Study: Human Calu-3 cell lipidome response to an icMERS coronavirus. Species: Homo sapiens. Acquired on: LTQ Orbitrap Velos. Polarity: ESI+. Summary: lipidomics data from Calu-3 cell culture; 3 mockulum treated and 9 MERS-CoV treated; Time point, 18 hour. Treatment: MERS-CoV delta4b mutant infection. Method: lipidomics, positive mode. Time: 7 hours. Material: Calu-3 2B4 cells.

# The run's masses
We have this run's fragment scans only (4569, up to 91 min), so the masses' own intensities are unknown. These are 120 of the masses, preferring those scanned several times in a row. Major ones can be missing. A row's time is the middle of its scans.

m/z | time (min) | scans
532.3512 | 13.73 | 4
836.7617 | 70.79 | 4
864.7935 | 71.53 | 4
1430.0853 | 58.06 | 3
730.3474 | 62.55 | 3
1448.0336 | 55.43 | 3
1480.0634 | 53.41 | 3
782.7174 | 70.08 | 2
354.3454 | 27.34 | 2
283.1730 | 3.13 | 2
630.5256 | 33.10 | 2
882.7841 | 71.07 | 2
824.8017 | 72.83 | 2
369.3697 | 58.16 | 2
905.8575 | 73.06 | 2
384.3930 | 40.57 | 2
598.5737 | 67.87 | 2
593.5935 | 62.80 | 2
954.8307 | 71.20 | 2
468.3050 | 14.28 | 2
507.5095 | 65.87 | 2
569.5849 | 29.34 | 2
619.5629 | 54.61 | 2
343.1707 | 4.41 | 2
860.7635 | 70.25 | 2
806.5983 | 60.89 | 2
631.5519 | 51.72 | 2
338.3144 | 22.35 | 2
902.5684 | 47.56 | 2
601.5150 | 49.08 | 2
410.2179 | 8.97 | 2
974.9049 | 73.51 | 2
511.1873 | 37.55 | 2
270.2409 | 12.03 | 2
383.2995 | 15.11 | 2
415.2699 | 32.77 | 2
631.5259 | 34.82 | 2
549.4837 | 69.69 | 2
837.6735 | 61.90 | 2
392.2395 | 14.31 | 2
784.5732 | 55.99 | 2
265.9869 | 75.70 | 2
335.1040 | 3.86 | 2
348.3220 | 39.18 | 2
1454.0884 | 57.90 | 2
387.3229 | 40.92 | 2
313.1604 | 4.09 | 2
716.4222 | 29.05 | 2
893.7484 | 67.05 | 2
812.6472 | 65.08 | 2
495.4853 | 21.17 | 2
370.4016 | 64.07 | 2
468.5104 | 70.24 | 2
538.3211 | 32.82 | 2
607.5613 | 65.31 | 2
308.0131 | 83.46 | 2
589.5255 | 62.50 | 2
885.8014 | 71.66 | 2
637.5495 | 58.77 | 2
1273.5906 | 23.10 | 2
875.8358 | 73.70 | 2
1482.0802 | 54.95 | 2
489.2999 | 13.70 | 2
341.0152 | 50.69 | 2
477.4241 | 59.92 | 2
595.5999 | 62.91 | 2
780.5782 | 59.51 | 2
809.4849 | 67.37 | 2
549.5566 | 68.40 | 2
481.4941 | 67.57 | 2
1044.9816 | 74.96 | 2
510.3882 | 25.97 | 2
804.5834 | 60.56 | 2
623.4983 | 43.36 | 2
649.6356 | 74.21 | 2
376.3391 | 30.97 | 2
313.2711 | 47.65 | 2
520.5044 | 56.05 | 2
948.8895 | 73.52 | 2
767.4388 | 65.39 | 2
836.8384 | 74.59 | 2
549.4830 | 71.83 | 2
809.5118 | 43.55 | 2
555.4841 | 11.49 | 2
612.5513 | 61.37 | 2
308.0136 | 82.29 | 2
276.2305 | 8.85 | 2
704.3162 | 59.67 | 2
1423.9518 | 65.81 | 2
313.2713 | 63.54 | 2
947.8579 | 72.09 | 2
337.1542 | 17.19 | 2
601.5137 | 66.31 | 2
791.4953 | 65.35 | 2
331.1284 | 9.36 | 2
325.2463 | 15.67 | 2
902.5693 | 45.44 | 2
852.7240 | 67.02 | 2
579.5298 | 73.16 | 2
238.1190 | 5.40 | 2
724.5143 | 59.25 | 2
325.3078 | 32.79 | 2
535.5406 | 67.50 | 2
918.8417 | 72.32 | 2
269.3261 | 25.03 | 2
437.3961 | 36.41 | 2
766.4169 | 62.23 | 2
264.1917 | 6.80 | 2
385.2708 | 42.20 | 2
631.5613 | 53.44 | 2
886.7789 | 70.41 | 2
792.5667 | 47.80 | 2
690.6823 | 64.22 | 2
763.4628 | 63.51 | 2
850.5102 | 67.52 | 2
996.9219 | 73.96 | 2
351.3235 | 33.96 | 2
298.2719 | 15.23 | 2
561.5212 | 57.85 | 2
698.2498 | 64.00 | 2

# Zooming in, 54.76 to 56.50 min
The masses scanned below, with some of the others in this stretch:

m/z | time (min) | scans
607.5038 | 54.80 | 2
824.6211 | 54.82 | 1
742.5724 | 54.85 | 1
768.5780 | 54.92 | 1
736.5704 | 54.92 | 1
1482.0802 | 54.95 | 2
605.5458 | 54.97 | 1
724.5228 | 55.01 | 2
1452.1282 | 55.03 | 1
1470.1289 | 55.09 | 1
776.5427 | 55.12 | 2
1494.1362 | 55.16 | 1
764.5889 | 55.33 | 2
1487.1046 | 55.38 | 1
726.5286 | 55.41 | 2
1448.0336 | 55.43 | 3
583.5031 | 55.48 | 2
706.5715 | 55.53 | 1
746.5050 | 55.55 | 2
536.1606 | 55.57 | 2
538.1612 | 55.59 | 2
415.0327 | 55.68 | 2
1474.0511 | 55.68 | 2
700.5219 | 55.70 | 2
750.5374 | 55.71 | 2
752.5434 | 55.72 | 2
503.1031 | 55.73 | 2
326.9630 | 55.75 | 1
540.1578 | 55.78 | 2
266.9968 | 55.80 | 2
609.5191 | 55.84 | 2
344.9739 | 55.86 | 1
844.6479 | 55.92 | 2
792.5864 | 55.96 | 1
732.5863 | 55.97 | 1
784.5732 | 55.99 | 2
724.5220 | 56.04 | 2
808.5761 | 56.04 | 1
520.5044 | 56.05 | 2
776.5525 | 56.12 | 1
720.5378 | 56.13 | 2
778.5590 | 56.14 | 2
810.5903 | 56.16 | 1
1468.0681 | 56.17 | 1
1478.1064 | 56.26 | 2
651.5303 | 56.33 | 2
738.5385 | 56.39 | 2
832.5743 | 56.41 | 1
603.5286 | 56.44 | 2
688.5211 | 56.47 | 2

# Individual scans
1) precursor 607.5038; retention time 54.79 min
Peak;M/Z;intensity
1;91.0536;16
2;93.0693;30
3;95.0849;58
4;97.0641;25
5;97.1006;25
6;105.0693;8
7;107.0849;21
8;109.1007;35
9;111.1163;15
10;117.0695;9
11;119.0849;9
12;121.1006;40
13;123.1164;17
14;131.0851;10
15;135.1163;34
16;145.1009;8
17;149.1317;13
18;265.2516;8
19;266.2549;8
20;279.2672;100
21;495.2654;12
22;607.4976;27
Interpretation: Ion formula probably C41H67O3+.
Fragment ions:
- m/z 91.0536 C7H7+
- m/z 93.0693 C7H9+
- m/z 95.0849 C7H11+
- m/z 97.0641 C6H9O+
- m/z 97.1006 C7H13+
- m/z 105.0693 C8H9+
- m/z 107.0849 C8H11+
- m/z 109.1007 C8H13+
- m/z 111.1163 C8H15+
- m/z 117.0695 C9H9+
- m/z 119.0849 C9H11+
- m/z 121.1006 C9H13+
- m/z 123.1164 C9H15+
- m/z 131.0851 C10H11+
- m/z 135.1163 C10H15+
- m/z 145.1009 C11H13+
- m/z 149.1317 C11H17+
- m/z 265.2516 C18H33O+
- m/z 279.2672 C19H35O+

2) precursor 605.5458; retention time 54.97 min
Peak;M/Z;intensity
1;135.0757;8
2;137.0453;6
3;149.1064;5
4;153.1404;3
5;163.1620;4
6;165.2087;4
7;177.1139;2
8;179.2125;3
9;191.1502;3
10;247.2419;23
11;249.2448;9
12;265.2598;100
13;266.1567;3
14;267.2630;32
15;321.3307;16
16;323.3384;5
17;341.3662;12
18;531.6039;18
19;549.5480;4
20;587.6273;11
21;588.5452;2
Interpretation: Ion formula C39H73O4+; adduct and structure open. This scan alone may not settle the call.

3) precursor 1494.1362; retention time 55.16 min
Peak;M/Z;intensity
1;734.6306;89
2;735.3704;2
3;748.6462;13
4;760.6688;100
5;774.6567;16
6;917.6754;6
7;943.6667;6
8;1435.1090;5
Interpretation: Ion formula probably C80H164N2NaO16P2+. This ion alone may not settle the call. Some main peaks are unassigned, so the spectrum may be mixed.

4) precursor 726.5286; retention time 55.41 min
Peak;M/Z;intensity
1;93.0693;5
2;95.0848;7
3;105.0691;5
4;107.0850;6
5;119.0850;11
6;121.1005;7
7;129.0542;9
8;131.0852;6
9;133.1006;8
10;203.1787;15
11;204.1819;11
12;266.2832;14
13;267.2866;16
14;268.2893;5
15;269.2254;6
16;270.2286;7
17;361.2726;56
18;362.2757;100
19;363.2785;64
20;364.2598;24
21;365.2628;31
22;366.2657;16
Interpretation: Ion formula probably C41H75NO7P+. What was isolated is the M+2 isotope of that ion.

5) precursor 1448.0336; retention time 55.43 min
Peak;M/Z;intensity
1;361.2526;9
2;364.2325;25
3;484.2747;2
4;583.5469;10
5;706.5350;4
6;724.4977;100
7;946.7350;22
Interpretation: Ion formula probably C82H149N2O14P2+. This ion alone may not settle the call. Some main peaks are unassigned, so the spectrum may be mixed.

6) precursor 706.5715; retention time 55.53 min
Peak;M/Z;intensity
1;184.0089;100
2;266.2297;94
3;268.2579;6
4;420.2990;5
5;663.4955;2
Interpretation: Ion formula probably C39H81NO7P+. This scan alone may not settle the call.

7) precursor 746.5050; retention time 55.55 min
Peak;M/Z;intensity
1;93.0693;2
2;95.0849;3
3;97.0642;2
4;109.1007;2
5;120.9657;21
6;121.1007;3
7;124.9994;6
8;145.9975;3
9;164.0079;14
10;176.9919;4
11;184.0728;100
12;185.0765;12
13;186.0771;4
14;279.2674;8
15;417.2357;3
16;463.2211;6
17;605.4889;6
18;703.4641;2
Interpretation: Ion formula probably C41H74NNaO7P+.
Fragment ions:
- m/z 164.0079 C2H8NNaO4P+
- m/z 279.2674 C19H35O+
- m/z 463.2211 C23H37NaO6P+

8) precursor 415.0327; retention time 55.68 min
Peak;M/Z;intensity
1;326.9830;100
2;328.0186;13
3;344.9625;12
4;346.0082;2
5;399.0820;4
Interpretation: Reads as inorganic or metal-containing ion. This scan alone may not settle the call.

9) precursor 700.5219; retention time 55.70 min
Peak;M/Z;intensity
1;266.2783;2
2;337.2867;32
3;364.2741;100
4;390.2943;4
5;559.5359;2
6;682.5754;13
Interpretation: Ion formula C39H75NO7P+; adduct and structure open. This scan alone may not settle the call.

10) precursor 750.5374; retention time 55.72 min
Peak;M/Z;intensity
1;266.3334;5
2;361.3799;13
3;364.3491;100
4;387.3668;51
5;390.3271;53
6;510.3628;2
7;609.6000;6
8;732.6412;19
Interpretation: Ion formula C43H77NO7P+; adduct and structure open. This scan alone may not settle the call. Some main peaks are unassigned, so the spectrum may be mixed.

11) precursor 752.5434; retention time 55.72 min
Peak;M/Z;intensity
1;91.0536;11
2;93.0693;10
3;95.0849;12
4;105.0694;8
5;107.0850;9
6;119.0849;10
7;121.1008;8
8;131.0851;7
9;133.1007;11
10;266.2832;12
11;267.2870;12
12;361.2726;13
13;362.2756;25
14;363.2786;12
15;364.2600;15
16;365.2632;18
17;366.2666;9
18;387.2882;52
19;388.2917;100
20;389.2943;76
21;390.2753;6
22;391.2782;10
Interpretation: Fragments with one fitting formula: 133.1007 C10H13+, 131.0851 C10H11+, 121.1008 C9H13+, 119.0849 C9H11+, 107.0850 C8H11+, 105.0694 C8H9+, 95.0849 C7H11+, 93.0693 C7H9+, 91.0536 C7H7+. No confident formula. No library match.

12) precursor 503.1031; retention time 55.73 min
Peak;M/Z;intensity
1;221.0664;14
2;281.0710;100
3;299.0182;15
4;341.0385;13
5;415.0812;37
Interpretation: Probably not a sample metabolite as such: nickel adduct ion, NiC15H31N3O10S+.

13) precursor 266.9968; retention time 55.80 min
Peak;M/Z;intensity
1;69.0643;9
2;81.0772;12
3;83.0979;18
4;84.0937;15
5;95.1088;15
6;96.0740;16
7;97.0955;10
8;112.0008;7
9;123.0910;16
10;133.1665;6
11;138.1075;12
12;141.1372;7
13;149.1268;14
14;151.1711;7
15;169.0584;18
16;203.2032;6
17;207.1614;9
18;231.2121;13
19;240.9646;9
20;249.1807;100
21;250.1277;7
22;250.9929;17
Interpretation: Reads as inorganic or metal-containing ion. This scan alone may not settle the call.

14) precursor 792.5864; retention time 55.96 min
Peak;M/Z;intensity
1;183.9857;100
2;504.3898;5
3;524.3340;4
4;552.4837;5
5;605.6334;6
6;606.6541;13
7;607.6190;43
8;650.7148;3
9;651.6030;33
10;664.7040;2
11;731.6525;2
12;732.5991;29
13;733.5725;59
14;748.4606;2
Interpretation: Ion formula probably C46H83NO7P+. This scan alone may not settle the call.

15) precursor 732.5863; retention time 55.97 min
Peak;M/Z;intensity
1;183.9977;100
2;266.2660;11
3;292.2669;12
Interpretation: Ion formula probably C41H83NO7P+. This scan alone may not settle the call. Some main peaks are unassigned, so the spectrum may be mixed.

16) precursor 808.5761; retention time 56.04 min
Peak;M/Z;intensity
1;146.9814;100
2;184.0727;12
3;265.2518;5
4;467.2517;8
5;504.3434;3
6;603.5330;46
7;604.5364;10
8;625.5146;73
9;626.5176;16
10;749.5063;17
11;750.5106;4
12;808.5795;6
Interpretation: Ion formula C44H84NNaO8P+; adduct and structure open.
Fragment ions:
- m/z 146.9814 C2H5NaO4P+
- m/z 265.2518 C18H33O+
- m/z 467.2517 C23H41NaO6P+
- m/z 603.5330 C39H71O4+
- m/z 749.5063 C41H75NaO8P+ (loss of C3H9N)
- m/z 808.5795 C44H84NNaO8P+ precursor

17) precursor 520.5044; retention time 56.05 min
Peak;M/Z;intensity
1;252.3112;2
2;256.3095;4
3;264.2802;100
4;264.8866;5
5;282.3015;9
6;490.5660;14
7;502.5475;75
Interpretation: Likely the lipid Cer 34:1;O2 (C34H67NO3, [M+H-H2O]+). This scan alone may not settle the call.

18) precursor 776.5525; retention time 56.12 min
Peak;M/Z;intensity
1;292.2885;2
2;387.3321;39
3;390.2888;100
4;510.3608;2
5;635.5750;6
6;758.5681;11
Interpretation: A weak lead: PE 40:5, C45H80NO8P, [M+H-H2O]+. This scan alone may not settle the call.
Fragment ions:
- m/z 635.5750 C44H75O2+

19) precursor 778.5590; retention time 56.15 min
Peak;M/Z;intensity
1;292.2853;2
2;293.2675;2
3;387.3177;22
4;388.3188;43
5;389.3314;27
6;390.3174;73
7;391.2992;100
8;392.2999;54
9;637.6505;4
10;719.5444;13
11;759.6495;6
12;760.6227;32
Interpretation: Ion formula probably C45H79NO7P+. What was isolated is the M+2 isotope of that ion.

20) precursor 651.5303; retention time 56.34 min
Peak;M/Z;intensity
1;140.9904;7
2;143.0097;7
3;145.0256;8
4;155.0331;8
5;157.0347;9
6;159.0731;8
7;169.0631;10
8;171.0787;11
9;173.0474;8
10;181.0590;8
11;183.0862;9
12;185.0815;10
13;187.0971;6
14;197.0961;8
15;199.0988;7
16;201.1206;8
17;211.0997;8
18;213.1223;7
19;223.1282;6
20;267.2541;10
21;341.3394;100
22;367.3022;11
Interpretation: C43H71O4+; most likely C43H72O5 as [M+H-H2O]+. No structure assigned. This scan alone may not settle the call.
Fragment ions:
- m/z 155.0331 C7H7O4+
- m/z 197.0961 C14H13O+
- m/z 341.3394 C22H45O2+

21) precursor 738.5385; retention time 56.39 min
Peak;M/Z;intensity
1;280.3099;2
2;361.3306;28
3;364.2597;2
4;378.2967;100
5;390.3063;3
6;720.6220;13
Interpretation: Ion formula C42H77NO7P+; adduct and structure open. This scan alone may not settle the call.

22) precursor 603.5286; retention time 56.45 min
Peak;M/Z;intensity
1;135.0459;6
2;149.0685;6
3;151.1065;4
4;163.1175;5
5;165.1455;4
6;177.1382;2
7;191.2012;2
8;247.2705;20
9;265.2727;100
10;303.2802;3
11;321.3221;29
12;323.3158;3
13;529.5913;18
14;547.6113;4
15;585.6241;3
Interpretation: Ion formula C39H71O4+; adduct and structure open. This scan alone may not settle the call. Some main peaks are unassigned, so the spectrum may be mixed.

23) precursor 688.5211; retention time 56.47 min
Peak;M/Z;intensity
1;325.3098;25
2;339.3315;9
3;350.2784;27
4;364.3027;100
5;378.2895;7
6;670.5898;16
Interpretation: Ion formula C38H75NO7P+; adduct and structure open. This scan alone may not settle the call.

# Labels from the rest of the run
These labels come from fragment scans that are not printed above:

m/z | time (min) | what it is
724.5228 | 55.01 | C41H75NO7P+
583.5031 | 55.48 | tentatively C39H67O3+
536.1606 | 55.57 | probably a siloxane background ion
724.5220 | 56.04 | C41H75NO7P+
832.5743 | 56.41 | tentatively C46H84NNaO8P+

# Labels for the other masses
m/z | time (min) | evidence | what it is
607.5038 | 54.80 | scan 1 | tentatively C41H67O3+
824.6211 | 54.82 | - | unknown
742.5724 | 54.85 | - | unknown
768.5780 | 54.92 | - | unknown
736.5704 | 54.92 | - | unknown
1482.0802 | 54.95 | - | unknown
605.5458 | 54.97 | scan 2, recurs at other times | probably C39H73O4+ (perhaps background, or a peak's tail)
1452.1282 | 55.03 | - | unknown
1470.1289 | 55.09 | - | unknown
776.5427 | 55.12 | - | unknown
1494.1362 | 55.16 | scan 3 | tentatively C80H164N2NaO16P2+ (the spectrum may be mixed)
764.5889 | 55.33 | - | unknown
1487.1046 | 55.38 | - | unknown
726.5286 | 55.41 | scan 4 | perhaps an isotope peak of C41H75NO7P+
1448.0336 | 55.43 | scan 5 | tentatively C82H149N2O14P2+ (the spectrum may be mixed)
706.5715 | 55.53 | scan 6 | tentatively C39H81NO7P+
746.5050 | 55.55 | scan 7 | tentatively C41H74NNaO7P+
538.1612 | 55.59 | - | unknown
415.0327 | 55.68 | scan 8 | probably an inorganic or metal-containing ion
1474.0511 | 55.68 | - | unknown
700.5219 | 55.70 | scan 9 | probably C39H75NO7P+
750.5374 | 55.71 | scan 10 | probably C43H77NO7P+ (the spectrum may be mixed)
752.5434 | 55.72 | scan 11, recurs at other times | unknown (perhaps background, or a peak's tail)
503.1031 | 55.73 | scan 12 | probably a nickel adduct ion
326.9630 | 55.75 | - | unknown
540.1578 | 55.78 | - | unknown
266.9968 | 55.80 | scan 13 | probably an inorganic or metal-containing ion
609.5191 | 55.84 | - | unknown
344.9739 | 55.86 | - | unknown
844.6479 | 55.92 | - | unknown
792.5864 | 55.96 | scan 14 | tentatively C46H83NO7P+
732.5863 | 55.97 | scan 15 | tentatively C41H83NO7P+ (the spectrum may be mixed)
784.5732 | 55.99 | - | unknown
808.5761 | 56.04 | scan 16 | C44H84NNaO8P+
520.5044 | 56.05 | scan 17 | likely Cer 34:1;O2, C34H67NO3 [M+H-H2O]+
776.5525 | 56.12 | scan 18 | tentatively PE 40:5, C45H80NO8P [M+H-H2O]+
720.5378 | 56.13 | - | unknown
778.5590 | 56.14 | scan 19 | perhaps an isotope peak of C45H79NO7P+
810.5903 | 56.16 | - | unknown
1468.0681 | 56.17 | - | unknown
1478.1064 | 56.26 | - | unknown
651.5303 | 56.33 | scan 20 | probably C43H72O5 [M+H-H2O]+
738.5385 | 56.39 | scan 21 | probably C42H77NO7P+
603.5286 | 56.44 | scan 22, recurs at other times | probably C39H71O4+ (the spectrum may be mixed) (perhaps background, or a peak's tail)
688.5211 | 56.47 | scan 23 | probably C38H75NO7P+